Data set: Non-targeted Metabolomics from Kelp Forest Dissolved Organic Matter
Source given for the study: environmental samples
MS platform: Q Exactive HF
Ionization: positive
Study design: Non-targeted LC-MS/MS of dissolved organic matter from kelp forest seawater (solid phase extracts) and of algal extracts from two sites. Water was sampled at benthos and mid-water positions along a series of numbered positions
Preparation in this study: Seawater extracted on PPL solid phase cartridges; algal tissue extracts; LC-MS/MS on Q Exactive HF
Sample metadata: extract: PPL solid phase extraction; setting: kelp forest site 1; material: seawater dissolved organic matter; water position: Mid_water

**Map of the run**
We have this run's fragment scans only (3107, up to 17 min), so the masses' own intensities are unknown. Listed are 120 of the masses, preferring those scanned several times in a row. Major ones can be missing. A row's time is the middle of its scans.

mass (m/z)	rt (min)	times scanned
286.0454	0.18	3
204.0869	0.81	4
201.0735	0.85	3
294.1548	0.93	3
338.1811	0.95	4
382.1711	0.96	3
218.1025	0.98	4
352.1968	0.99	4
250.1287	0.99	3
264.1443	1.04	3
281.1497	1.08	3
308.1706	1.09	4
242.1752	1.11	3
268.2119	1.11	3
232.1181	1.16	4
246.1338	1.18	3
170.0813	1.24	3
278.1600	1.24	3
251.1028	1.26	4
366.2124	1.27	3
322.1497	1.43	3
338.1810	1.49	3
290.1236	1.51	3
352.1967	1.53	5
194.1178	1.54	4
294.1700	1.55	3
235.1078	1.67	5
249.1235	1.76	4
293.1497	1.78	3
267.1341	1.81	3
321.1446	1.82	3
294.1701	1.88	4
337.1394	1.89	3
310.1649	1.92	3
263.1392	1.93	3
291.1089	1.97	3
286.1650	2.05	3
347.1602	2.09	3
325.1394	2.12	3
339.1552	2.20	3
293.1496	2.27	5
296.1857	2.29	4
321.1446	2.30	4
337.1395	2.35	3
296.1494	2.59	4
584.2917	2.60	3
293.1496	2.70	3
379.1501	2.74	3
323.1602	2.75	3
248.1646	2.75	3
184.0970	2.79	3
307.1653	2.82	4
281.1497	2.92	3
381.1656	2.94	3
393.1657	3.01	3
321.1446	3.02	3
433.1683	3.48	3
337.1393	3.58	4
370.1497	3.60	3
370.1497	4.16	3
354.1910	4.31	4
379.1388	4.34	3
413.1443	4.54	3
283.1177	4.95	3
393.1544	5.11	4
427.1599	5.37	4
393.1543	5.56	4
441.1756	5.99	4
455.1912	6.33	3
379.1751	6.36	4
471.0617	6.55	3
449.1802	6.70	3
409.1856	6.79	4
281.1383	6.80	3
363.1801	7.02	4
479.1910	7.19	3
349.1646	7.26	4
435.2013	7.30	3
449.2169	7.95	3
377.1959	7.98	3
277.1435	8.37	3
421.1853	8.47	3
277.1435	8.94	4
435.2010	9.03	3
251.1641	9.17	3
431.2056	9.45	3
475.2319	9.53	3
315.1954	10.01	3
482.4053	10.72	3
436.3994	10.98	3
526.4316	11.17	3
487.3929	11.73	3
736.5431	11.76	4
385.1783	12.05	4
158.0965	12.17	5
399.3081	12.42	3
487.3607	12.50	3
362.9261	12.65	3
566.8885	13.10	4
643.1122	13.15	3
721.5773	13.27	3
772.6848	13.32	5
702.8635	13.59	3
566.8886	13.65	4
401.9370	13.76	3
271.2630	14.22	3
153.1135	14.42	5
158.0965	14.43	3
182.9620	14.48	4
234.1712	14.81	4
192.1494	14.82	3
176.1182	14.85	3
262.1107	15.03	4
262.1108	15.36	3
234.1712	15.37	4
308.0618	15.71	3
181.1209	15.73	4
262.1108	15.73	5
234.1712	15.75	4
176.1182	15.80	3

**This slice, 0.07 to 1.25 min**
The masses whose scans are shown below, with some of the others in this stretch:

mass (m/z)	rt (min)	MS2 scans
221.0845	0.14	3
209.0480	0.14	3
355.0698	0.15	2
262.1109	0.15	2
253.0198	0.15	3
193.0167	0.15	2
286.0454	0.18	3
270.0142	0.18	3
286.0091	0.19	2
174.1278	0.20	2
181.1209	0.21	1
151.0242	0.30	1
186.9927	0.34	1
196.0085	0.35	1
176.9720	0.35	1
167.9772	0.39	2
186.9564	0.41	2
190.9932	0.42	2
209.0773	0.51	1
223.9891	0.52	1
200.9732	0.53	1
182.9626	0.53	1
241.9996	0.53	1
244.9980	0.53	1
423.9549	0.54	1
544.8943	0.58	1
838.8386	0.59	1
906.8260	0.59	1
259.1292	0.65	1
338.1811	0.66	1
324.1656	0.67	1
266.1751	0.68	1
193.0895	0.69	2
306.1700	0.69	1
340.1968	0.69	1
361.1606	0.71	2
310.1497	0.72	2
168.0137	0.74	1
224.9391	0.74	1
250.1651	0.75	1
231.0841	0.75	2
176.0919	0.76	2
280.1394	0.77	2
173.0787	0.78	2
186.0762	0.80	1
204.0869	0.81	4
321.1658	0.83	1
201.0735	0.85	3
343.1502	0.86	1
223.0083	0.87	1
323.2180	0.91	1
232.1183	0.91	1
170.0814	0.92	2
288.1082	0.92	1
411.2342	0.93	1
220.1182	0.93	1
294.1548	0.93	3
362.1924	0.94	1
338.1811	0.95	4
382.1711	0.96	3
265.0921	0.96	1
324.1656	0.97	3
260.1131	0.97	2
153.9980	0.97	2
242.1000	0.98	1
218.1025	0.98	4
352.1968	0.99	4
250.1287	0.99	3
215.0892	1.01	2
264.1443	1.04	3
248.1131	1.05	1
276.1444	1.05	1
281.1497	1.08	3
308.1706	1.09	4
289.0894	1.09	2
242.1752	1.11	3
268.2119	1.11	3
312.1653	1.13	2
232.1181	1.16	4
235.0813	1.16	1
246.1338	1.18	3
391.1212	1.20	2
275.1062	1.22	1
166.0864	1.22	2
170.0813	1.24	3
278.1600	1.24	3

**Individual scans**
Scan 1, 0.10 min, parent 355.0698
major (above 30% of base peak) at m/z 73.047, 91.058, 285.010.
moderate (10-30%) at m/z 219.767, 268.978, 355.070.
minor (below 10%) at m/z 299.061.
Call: Likely siloxane background ion. (p = 0.95)

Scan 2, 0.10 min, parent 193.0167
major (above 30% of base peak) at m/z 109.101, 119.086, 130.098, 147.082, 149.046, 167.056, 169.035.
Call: Likely siloxane background ion. A better scan would help confirm this. (p = 0.93)

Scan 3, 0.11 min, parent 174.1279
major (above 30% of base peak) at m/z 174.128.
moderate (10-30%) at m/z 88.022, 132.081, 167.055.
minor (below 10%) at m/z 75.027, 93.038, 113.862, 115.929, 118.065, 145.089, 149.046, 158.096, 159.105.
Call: Tentatively 2,2,4-Trimethyl-1,2-dihydroquinoline, CC1=CC(C)(C)Nc2ccccc21 or a related isomer (C12H15N, [M+H]+). (p = 0.69).
Annotated peaks: m/z 118.065 C8H8N+ (loss of C4H8) | m/z 132.081 C9H10N+ (loss of C3H6) | m/z 145.089 C10H11N+• | m/z 158.096 C11H12N+ (loss of CH4) | m/z 159.105 C11H13N+• | m/z 174.128 C12H16N+ (precursor)
Structure candidates for C12H15N [M+H]+, most likely first: 0.41 2,2,4-Trimethyl-1,2-dihydroquinoline, CC1=CC(C)(C)Nc2ccccc21 | 0.59 none of these

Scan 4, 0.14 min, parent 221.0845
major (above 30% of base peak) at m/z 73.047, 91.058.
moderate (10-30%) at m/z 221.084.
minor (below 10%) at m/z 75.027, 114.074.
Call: Likely metal adduct ion. (p = 0.97)

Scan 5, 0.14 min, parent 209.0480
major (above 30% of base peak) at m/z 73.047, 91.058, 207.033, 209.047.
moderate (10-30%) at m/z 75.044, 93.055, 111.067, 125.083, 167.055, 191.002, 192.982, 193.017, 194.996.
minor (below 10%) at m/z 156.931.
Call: Likely metal adduct ion. (p = 0.97)

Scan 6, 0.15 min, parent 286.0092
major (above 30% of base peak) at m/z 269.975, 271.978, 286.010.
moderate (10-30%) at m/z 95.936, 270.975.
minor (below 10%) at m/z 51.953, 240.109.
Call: Likely inorganic or metal-containing ion. A better scan would help confirm this. (p = 0.78)

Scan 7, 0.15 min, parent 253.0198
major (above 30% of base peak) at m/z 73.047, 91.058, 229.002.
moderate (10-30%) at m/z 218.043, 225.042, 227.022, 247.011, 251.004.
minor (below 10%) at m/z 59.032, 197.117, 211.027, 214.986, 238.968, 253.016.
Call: Probably not a sample metabolite as such: iron adduct ion, FeC7H17O4S+. (p = 0.92)

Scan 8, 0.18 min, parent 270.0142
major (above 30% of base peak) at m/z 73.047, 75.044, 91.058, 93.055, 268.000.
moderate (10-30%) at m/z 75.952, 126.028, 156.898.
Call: Likely siloxane background ion. A better scan would help confirm this. (p = 0.93)

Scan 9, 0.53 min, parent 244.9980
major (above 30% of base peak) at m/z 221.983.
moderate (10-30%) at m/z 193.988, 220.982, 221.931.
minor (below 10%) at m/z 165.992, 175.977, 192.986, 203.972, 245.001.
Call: Likely inorganic or metal-containing ion. (p = 0.80)

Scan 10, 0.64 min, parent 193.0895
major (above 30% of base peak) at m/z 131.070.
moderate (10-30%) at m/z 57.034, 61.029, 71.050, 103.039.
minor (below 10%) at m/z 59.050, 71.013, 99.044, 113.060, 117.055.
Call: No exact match. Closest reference: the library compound, C[S+](C)CCC(O)CC(=O)[O-] ([M+H]+ 179.0736), shifted by +14.0157 (+CH2). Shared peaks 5, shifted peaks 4. Likely C8H16O3S, observed as [M+H]+. Reads as one more CH2 (methylated form or homolog). The formula is firmer than the structure.
Annotated peaks: m/z 57.034 C3H5O+ | m/z 61.029 C2H5O2+ | m/z 71.013 C3H3O2+ | m/z 71.050 C4H7O+ | m/z 99.044 C5H7O2+ | m/z 103.039 C4H7O3+ (loss of C4H10S) | m/z 113.060 C6H9O2+ | m/z 117.055 C5H9O3+ (loss of C3H8S) | m/z 131.070 C6H11O3+ (loss of C2H6S)

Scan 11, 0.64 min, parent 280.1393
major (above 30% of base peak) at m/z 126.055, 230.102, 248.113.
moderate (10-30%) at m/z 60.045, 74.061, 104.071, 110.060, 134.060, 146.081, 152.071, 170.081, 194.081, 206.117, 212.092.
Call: Ion C11H22NO7+, likely [M+H]+ of C11H21NO7; structure open. (p = 0.93). Likely class: Organooxygen compounds.
Annotated peaks: m/z 60.045 C2H6NO+ | m/z 74.061 C3H8NO+ | m/z 104.071 C4H10NO2+ | m/z 110.060 C6H8NO+ | m/z 126.055 C6H8NO2+ | m/z 134.060 C8H8NO+ | m/z 146.081 C6H12NO3+ | m/z 152.071 C8H10NO2+ | m/z 170.081 C8H12NO3+ | m/z 194.081 C10H12NO3+ | m/z 212.092 C10H14NO4+ | m/z 248.113 C10H18NO6+ (loss of CH4O)

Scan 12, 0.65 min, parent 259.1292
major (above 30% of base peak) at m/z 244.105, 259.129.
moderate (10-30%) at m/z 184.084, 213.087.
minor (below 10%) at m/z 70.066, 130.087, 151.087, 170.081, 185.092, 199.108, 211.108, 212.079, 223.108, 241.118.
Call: Ion C11H19N2O5+, likely [M+H]+ of C11H18N2O5; structure open. (p = 0.99).
Annotated peaks: m/z 70.066 C4H8N+ | m/z 130.087 C6H12NO2+ | m/z 151.087 C8H11N2O+ | m/z 170.081 C8H12NO3+ (loss of C3H7NO2) | m/z 184.084 C8H12N2O3+• | m/z 185.092 C8H13N2O3+ (loss of C3H6O2) | m/z 199.108 C9H15N2O3+ (loss of C2H4O2) | m/z 211.108 C10H15N2O3+ (loss of CH4O2) | m/z 212.079 C9H12N2O4+• | m/z 213.087 C9H13N2O4+ (loss of C2H6O) | m/z 223.108 C11H15N2O3+ (loss of 2 H2O) | m/z 241.118 C11H17N2O4+ (loss of H2O) | m/z 244.105 C10H16N2O5+• | m/z 259.129 C11H19N2O5+ (precursor)
Structure candidates for C11H18N2O5 [M+H]+, most likely first: 0.29 aplysiapalythine C, CN=C1CC(O)(CO)CC(NCC(=O)O)=C1OC | 0.06 COC1=C(NC=C(O)CO)CC(O)(CO)CC1=N (in silico) | 0.65 none of these

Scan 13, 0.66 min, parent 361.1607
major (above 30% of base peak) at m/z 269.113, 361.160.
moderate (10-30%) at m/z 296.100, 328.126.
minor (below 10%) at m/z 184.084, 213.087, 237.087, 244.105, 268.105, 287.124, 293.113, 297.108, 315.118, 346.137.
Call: Ion C15H25N2O8+, likely [M+H]+ of C15H24N2O8; structure open. (p = 0.97). Likely class: Carboxylic acids and derivatives.
Annotated peaks: m/z 184.084 C8H12N2O3+• | m/z 213.087 C9H13N2O4+ | m/z 244.105 C10H16N2O5+• | m/z 268.105 C12H16N2O5+• | m/z 269.113 C12H17N2O5+ (loss of C3H8O3) | m/z 287.124 C12H19N2O6+ (loss of C3H6O2) | m/z 293.113 C14H17N2O5+ | m/z 296.100 C13H16N2O6+• | m/z 297.108 C13H17N2O6+ | m/z 315.118 C13H19N2O7+ (loss of C2H6O) | m/z 328.126 C14H20N2O7+• | m/z 346.137 C14H22N2O8+• | m/z 361.160 C15H25N2O8+ (precursor)

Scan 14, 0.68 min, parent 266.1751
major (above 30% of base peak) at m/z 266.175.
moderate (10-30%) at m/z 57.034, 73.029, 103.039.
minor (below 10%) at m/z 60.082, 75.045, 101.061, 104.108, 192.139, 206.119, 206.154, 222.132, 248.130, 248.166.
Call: Composition C15H24NO3+; not identified further. (p = 0.96).
Annotated peaks: m/z 57.034 C3H5O+ | m/z 60.082 C3H10N+ | m/z 73.029 C3H5O2+ | m/z 75.045 C3H7O2+ | m/z 103.039 C4H7O3+ | m/z 192.139 C12H18NO+ (loss of C3H6O2) | m/z 206.119 C12H16NO2+ (loss of C3H8O) | m/z 206.154 C13H20NO+ (loss of C2H4O2) | m/z 248.166 C15H22NO2+ (loss of H2O) | m/z 266.175 C15H24NO3+ (precursor)

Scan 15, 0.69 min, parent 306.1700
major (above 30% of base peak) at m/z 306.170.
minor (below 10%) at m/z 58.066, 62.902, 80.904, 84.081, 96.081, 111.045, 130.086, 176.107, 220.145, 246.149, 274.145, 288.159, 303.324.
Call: Composition C17H24NO4+; not identified further. (p = 0.95).
Annotated peaks: m/z 58.066 C3H8N+ | m/z 84.081 C5H10N+ | m/z 96.081 C6H10N+ | m/z 111.045 C6H7O2+ | m/z 130.086 C6H12NO2+ | m/z 176.107 C11H14NO+ | m/z 246.149 C15H20NO2+ (loss of C2H4O2) | m/z 274.145 C16H20NO3+ (loss of CH4O) | m/z 288.159 C17H22NO3+ (loss of H2O) | m/z 306.170 C17H24NO4+ (precursor)

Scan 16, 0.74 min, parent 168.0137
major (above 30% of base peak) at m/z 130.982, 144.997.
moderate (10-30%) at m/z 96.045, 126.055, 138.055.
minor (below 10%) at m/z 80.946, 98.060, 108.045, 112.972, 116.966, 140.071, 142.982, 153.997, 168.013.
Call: Likely inorganic or metal-containing ion. A better scan would help confirm this. (p = 0.78)

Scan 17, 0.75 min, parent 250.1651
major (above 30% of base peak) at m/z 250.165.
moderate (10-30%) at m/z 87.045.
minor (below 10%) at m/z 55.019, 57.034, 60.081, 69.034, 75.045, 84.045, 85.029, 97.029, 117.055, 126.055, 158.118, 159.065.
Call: Composition C11H24NO5+; not identified further. (p = 0.97).
Annotated peaks: m/z 55.019 C3H3O+ | m/z 57.034 C3H5O+ | m/z 60.081 C3H10N+ | m/z 69.034 C4H5O+ | m/z 75.045 C3H7O2+ | m/z 84.045 C4H6NO+ | m/z 85.029 C4H5O2+ | m/z 87.045 C4H7O2+ | m/z 97.029 C5H5O2+ | m/z 117.055 C5H9O3+ | m/z 126.055 C6H8NO2+ | m/z 158.118 C8H16NO2+ (loss of C3H8O3) | m/z 250.165 C11H24NO5+ (precursor)

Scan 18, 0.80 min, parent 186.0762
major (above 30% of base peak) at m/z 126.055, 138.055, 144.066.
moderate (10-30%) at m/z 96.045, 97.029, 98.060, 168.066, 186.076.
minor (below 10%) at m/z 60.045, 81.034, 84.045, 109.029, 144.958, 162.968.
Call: Composition C8H12NO4+; not identified further. (p = 1.00). Likely class: Organooxygen compounds. May be an in-source fragment.
Annotated peaks: m/z 60.045 C2H6NO+ | m/z 81.034 C5H5O+ | m/z 84.045 C4H6NO+ | m/z 96.045 C5H6NO+ (loss of C3H6O3) | m/z 97.029 C5H5O2+ (loss of C3H7NO2) | m/z 98.060 C5H8NO+ (loss of C3H4O3) | m/z 109.029 C6H5O2+ (loss of C2H7NO2) | m/z 126.055 C6H8NO2+ (loss of C2H4O2) | m/z 138.055 C7H8NO2+ (loss of CH4O2) | m/z 144.066 C6H10NO3+ (loss of C2H2O) | m/z 168.066 C8H10NO3+ (loss of H2O) | m/z 186.076 C8H12NO4+ (precursor)

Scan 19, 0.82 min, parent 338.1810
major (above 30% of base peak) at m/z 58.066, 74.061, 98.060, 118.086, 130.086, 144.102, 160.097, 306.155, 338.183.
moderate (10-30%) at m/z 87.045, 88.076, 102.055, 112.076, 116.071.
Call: Ion C14H28NO8+, likely [M+H]+ of C14H27NO8; structure open. (p = 0.95). Likely class: Organooxygen compounds.
Annotated peaks: m/z 58.066 C3H8N+ | m/z 74.061 C3H8NO+ | m/z 87.045 C4H7O2+ | m/z 88.076 C4H10NO+ | m/z 98.060 C5H8NO+ | m/z 102.055 C4H8NO2+ | m/z 112.076 C6H10NO+ | m/z 116.071 C5H10NO2+ | m/z 118.086 C5H12NO2+ | m/z 130.086 C6H12NO2+ | m/z 144.102 C7H14NO2+ | m/z 160.097 C7H14NO3+ | m/z 306.155 C13H24NO7+ (loss of CH4O) | m/z 338.183 C14H28NO8+ (precursor)

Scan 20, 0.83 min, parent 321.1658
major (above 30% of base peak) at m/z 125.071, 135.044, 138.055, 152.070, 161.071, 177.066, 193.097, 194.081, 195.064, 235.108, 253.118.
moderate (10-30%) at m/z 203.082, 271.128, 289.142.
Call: Ion C13H25N2O7+, likely [M+H]+ of C13H24N2O7; structure open. (p = 0.90).
Annotated peaks: m/z 125.071 C6H9N2O+ | m/z 135.044 C8H7O2+ | m/z 138.055 C7H8NO2+ | m/z 152.070 C8H10NO2+ | m/z 161.071 C9H9N2O+ | m/z 193.097 C10H13N2O2+ | m/z 194.081 C10H12NO3+ | m/z 203.082 C11H11N2O2+ | m/z 235.108 C12H15N2O3+ | m/z 253.118 C12H17N2O4+

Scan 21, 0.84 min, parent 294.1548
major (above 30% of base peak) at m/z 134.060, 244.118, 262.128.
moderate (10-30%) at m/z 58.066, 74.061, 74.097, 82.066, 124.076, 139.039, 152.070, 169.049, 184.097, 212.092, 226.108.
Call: Ion C12H24NO7+, likely [M+H]+ of C12H23NO7; structure open. (p = 0.94). Likely class: Organooxygen compounds.
Annotated peaks: m/z 58.066 C3H8N+ | m/z 74.061 C3H8NO+ | m/z 74.097 C4H12N+ | m/z 82.066 C5H8N+ | m/z 124.076 C7H10NO+ | m/z 134.060 C8H8NO+ | m/z 139.039 C7H7O3+ | m/z 152.070 C8H10NO2+ | m/z 184.097 C9H14NO3+ | m/z 212.092 C10H14NO4+ | m/z 226.108 C11H16NO4+ | m/z 244.118 C11H18NO5+ | m/z 262.128 C11H20NO6+ (loss of CH4O)

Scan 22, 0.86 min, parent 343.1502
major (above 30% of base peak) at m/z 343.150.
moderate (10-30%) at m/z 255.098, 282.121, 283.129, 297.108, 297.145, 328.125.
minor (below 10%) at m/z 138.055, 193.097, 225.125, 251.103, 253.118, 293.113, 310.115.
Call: Ion C15H23N2O7+, likely [M+H]+ of C15H22N2O7; structure open. (p = 0.97). Likely class: Carboxylic acids and derivatives.
Annotated peaks: m/z 138.055 C7H8NO2+ | m/z 193.097 C10H13N2O2+ | m/z 225.125 C11H17N2O3+ | m/z 251.103 C12H15N2O4+ (loss of C3H8O3) | m/z 253.118 C12H17N2O4+ (loss of C3H6O3) | m/z 255.098 C11H15N2O5+ (loss of C4H8O2) | m/z 282.121 C13H18N2O5+• | m/z 283.129 C13H19N2O5+ (loss of C2H4O2) | m/z 293.113 C14H17N2O5+ | m/z 297.108 C13H17N2O6+ (loss of C2H6O) | m/z 297.145 C14H21N2O5+ (loss of CH2O2) | m/z 343.150 C15H23N2O7+ (precursor)

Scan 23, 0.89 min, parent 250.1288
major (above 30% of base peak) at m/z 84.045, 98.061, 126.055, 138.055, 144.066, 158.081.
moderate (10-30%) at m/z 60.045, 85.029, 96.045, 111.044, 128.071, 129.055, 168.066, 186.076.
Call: Ion C10H20NO6+, likely [M+H]+ of C10H19NO6; structure open. (p = 0.94). Likely class: Organooxygen compounds.
Annotated peaks: m/z 60.045 C2H6NO+ | m/z 84.045 C4H6NO+ | m/z 85.029 C4H5O2+ | m/z 96.045 C5H6NO+ | m/z 98.061 C5H8NO+ | m/z 111.044 C6H7O2+ | m/z 126.055 C6H8NO2+ | m/z 128.071 C6H10NO2+ | m/z 129.055 C6H9O3+ | m/z 138.055 C7H8NO2+ | m/z 144.066 C6H10NO3+ | m/z 158.081 C7H12NO3+ (loss of C3H8O3) | m/z 168.066 C8H10NO3+ | m/z 186.076 C8H12NO4+

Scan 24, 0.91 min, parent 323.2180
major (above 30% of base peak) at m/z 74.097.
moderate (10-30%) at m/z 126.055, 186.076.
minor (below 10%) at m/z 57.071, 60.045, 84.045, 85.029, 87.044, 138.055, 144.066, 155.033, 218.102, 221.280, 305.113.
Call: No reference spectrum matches. Formula candidates: C14H31N2O6+ 0.31. Low-mass fragments fit 87.044 C4H7O2+, 85.029 C4H5O2+, 84.045 C4H6NO+, 74.097 C4H12N+.

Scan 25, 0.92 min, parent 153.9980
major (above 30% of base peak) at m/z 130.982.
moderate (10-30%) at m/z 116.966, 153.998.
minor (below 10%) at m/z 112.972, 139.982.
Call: Likely inorganic or metal-containing ion. (p = 0.80)

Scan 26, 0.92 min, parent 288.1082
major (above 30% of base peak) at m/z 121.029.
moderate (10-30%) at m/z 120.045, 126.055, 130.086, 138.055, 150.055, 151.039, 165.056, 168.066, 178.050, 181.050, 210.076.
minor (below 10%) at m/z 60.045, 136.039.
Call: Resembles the [M+H-2H2O]+ spectrum of N-acetylneuraminate (CC(=O)NC1C(O)CC(O)(C(=O)O)OC1C(O)C(O)CO, m/z 274.0921); the precursor differs by +CH2. 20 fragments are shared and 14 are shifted. That gives C12H18NO7+. Likely change: one more CH2 (methylated form or homolog). The formula is firmer than the structure.
Annotated peaks: m/z 60.045 C2H6NO+ | m/z 120.045 C7H6NO+ | m/z 121.029 C7H5O2+ | m/z 126.055 C6H8NO2+ | m/z 136.039 C7H6NO2+ | m/z 138.055 C7H8NO2+ | m/z 150.055 C8H8NO2+ | m/z 151.039 C8H7O3+ | m/z 165.056 C9H9O3+ | m/z 168.066 C8H10NO3+ | m/z 178.050 C9H8NO3+ | m/z 181.050 C9H9O4+ | m/z 210.076 C10H12NO4+ (loss of C2H6O3)

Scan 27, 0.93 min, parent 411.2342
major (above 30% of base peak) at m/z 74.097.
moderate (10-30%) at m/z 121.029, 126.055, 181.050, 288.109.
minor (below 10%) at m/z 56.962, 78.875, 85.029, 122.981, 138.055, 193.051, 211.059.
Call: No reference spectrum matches. No formula scored well. Low-mass fragments fit 126.055 C6H8NO2+, 85.029 C4H5O2+.

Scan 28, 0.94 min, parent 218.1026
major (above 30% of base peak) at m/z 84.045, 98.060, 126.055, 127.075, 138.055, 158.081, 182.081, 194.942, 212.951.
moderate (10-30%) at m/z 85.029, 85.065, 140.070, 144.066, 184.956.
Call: Composition C9H16NO5+; not identified further. May be an in-source fragment. (p = 0.97).
Annotated peaks: m/z 84.045 C4H6NO+ | m/z 85.029 C4H5O2+ | m/z 85.065 C5H9O+ | m/z 98.060 C5H8NO+ | m/z 126.055 C6H8NO2+ (loss of C3H8O3) | m/z 127.075 C7H11O2+ (loss of C2H5NO3) | m/z 138.055 C7H8NO2+ | m/z 140.070 C7H10NO2+ (loss of C2H6O3) | m/z 144.066 C6H10NO3+ (loss of C3H6O2) | m/z 158.081 C7H12NO3+ (loss of C2H4O2) | m/z 182.081 C9H12NO3+ (loss of 2 H2O)

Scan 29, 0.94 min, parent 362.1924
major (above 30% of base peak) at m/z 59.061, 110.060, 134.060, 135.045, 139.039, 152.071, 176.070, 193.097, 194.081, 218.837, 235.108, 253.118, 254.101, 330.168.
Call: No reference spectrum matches. No formula scored well. Low-mass fragments fit 152.071 C8H10NO2+, 110.060 C6H8NO+.

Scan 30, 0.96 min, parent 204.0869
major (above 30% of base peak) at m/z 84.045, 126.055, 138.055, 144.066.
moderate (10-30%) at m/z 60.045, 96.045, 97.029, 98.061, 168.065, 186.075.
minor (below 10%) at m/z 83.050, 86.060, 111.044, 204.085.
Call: Composition C8H14NO5+; not identified further. (p = 1.00). Likely class: Organooxygen compounds.
Annotated peaks: m/z 60.045 C2H6NO+ | m/z 83.050 C5H7O+ | m/z 84.045 C4H6NO+ | m/z 86.060 C4H8NO+ | m/z 96.045 C5H6NO+ | m/z 97.029 C5H5O2+ | m/z 98.061 C5H8NO+ | m/z 111.044 C6H7O2+ (loss of C2H7NO3) | m/z 126.055 C6H8NO2+ (loss of C2H6O3) | m/z 138.055 C7H8NO2+ | m/z 144.066 C6H10NO3+ (loss of C2H4O2) | m/z 168.065 C8H10NO3+ (loss of 2 H2O) | m/z 186.075 C8H12NO4+ (loss of H2O) | m/z 204.085 C8H14NO5+ (precursor)

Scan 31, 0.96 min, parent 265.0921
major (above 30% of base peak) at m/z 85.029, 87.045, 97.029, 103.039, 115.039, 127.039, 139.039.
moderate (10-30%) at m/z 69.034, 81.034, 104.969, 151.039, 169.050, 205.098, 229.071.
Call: Composition C10H17O8+; not identified further. (p = 1.00).
Annotated peaks: m/z 69.034 C4H5O+ | m/z 81.034 C5H5O+ | m/z 85.029 C4H5O2+ | m/z 87.045 C4H7O2+ | m/z 97.029 C5H5O2+ | m/z 103.039 C4H7O3+ | m/z 115.039 C5H7O3+ | m/z 127.039 C6H7O3+ | m/z 139.039 C7H7O3+ | m/z 151.039 C8H7O3+ | m/z 169.050 C8H9O4+ | m/z 229.071 C10H13O6+ (loss of 2 H2O)

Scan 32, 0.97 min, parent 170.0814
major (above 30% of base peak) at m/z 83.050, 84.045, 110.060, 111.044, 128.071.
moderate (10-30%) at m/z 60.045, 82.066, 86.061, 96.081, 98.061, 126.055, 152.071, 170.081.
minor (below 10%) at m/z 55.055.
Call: Composition C8H12NO3+; not identified further. May be an in-source fragment. (p = 1.00).
Annotated peaks: m/z 55.055 C4H7+ | m/z 60.045 C2H6NO+ | m/z 82.066 C5H8N+ (loss of C3H4O3) | m/z 83.050 C5H7O+ (loss of C3H5NO2) | m/z 84.045 C4H6NO+ (loss of C4H6O2) | m/z 86.061 C4H8NO+ (loss of C4H4O2) | m/z 96.081 C6H10N+ (loss of C2H2O3) | m/z 98.061 C5H8NO+ (loss of C3H4O2) | m/z 110.060 C6H8NO+ (loss of C2H4O2) | m/z 111.044 C6H7O2+ (loss of C2H5NO) | m/z 126.055 C6H8NO2+ (loss of C2H4O) | m/z 128.071 C6H10NO2+ (loss of C2H2O) | m/z 152.071 C8H10NO2+ (loss of H2O) | m/z 170.081 C8H12NO3+ (precursor)

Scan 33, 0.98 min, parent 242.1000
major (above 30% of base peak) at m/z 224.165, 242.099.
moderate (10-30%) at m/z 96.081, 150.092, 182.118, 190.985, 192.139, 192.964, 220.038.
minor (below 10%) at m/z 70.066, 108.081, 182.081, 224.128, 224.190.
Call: Composition C9H17NNaO5+; not identified further. This ion alone may not settle the call.

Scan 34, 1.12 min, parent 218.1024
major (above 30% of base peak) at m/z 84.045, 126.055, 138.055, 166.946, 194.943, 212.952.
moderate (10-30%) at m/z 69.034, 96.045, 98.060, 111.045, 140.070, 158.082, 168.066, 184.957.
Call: Composition C9H16NO5+; not identified further. (p = 0.97).
Annotated peaks: m/z 69.034 C4H5O+ | m/z 84.045 C4H6NO+ | m/z 96.045 C5H6NO+ | m/z 98.060 C5H8NO+ | m/z 111.045 C6H7O2+ | m/z 126.055 C6H8NO2+ (loss of C3H8O3) | m/z 138.055 C7H8NO2+ | m/z 140.070 C7H10NO2+ (loss of C2H6O3) | m/z 158.082 C7H12NO3+ (loss of C2H4O2) | m/z 168.066 C8H10NO3+

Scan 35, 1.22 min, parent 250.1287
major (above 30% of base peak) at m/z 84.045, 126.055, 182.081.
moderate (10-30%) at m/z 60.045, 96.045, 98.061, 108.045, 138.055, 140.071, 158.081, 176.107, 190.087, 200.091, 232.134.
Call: Ion C10H20NO6+, likely [M+H]+ of C10H19NO6; structure open. (p = 0.89). Likely class: Organooxygen compounds.
Annotated peaks: m/z 60.045 C2H6NO+ | m/z 84.045 C4H6NO+ | m/z 96.045 C5H6NO+ | m/z 98.061 C5H8NO+ | m/z 108.045 C6H6NO+ | m/z 126.055 C6H8NO2+ | m/z 138.055 C7H8NO2+ | m/z 140.071 C7H10NO2+ | m/z 158.081 C7H12NO3+ (loss of C3H8O3) | m/z 182.081 C9H12NO3+ | m/z 200.091 C9H14NO4+

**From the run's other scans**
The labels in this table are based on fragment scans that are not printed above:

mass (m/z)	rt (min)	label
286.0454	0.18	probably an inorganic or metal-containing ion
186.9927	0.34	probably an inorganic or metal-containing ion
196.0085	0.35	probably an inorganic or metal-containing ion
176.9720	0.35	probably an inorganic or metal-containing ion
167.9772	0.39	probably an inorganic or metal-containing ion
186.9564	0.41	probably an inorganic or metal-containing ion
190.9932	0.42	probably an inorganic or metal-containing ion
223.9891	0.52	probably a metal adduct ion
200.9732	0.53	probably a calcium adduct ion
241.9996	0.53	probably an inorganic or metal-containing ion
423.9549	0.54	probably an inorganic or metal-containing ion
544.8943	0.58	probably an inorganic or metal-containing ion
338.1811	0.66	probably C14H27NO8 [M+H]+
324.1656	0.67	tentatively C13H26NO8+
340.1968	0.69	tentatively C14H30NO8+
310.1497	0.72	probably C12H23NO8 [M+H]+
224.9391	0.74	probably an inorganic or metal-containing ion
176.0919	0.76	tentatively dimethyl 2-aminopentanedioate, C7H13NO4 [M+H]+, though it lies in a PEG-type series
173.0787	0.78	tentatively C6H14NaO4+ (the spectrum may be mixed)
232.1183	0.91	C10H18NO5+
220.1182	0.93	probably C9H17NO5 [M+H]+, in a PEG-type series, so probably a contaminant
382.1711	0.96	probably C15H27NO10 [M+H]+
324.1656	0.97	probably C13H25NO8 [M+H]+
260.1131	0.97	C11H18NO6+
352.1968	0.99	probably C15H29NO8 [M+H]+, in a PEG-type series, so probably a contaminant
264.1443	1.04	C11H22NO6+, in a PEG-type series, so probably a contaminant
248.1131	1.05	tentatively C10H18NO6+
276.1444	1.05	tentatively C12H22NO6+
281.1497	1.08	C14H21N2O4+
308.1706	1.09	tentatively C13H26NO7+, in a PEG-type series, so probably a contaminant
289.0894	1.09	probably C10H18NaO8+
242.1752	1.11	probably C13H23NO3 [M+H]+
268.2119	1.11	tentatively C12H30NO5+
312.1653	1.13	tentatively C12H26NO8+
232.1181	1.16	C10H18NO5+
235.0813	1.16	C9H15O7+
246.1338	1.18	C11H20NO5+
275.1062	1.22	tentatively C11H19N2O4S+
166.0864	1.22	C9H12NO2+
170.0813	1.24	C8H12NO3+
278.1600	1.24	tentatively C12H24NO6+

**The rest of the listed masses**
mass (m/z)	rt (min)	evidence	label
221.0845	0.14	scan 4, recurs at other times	probably a metal adduct ion (perhaps background, or a peak's tail)
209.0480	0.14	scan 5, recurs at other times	probably a metal adduct ion (perhaps background, or a peak's tail)
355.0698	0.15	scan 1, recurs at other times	probably a siloxane background ion (perhaps background, or a peak's tail)
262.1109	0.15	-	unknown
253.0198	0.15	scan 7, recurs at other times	probably an iron adduct ion (perhaps background, or a peak's tail)
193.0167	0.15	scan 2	probably a siloxane background ion
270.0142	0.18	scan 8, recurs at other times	probably a siloxane background ion (perhaps background, or a peak's tail)
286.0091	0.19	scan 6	probably an inorganic or metal-containing ion
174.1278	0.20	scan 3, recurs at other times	tentatively 2,2,4-Trimethyl-1,2-dihydroquinoline or an isomer, C12H15N [M+H]+, usually a lab contaminant (perhaps background, or a peak's tail)
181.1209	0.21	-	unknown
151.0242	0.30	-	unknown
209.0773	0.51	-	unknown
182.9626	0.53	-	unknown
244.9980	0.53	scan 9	probably an inorganic or metal-containing ion
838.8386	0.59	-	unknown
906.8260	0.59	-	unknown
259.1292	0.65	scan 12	probably C11H18N2O5 [M+H]+
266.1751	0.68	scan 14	C15H24NO3+
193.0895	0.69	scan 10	probably C8H16O3S [M+H]+
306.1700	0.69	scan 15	C17H24NO4+
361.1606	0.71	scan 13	probably C15H24N2O8 [M+H]+
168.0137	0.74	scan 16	probably an inorganic or metal-containing ion
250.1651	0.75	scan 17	C11H24NO5+
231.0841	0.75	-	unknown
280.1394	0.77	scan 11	probably C11H21NO7 [M+H]+
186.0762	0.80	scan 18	C8H12NO4+
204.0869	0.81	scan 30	C8H14NO5+
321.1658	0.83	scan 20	probably C13H24N2O7 [M+H]+
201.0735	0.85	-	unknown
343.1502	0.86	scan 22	probably C15H22N2O7 [M+H]+
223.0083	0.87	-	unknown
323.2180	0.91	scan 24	unknown
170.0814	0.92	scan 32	C8H12NO3+
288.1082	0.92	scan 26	C12H18NO7+
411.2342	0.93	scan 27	unknown
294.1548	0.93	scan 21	probably C12H23NO7 [M+H]+
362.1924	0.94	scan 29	unknown
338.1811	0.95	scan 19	probably C14H27NO8 [M+H]+
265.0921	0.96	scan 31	C10H17O8+
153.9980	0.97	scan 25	probably an inorganic or metal-containing ion
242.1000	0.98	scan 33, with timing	probably [M+Na]+ of the molecule that gives 220.1182 (C9H17NO5), in a PEG-type series, so probably a contaminant
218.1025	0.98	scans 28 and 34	C9H16NO5+
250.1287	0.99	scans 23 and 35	probably C10H19NO6 [M+H]+
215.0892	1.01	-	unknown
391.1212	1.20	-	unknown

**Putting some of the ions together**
- At 0.93 min, 2 masses probably come from one molecule, C9H17NO5, in a PEG-type series, so probably a contaminant: 220.1182 [M+H]+ and 242.1000 [M+Na]+.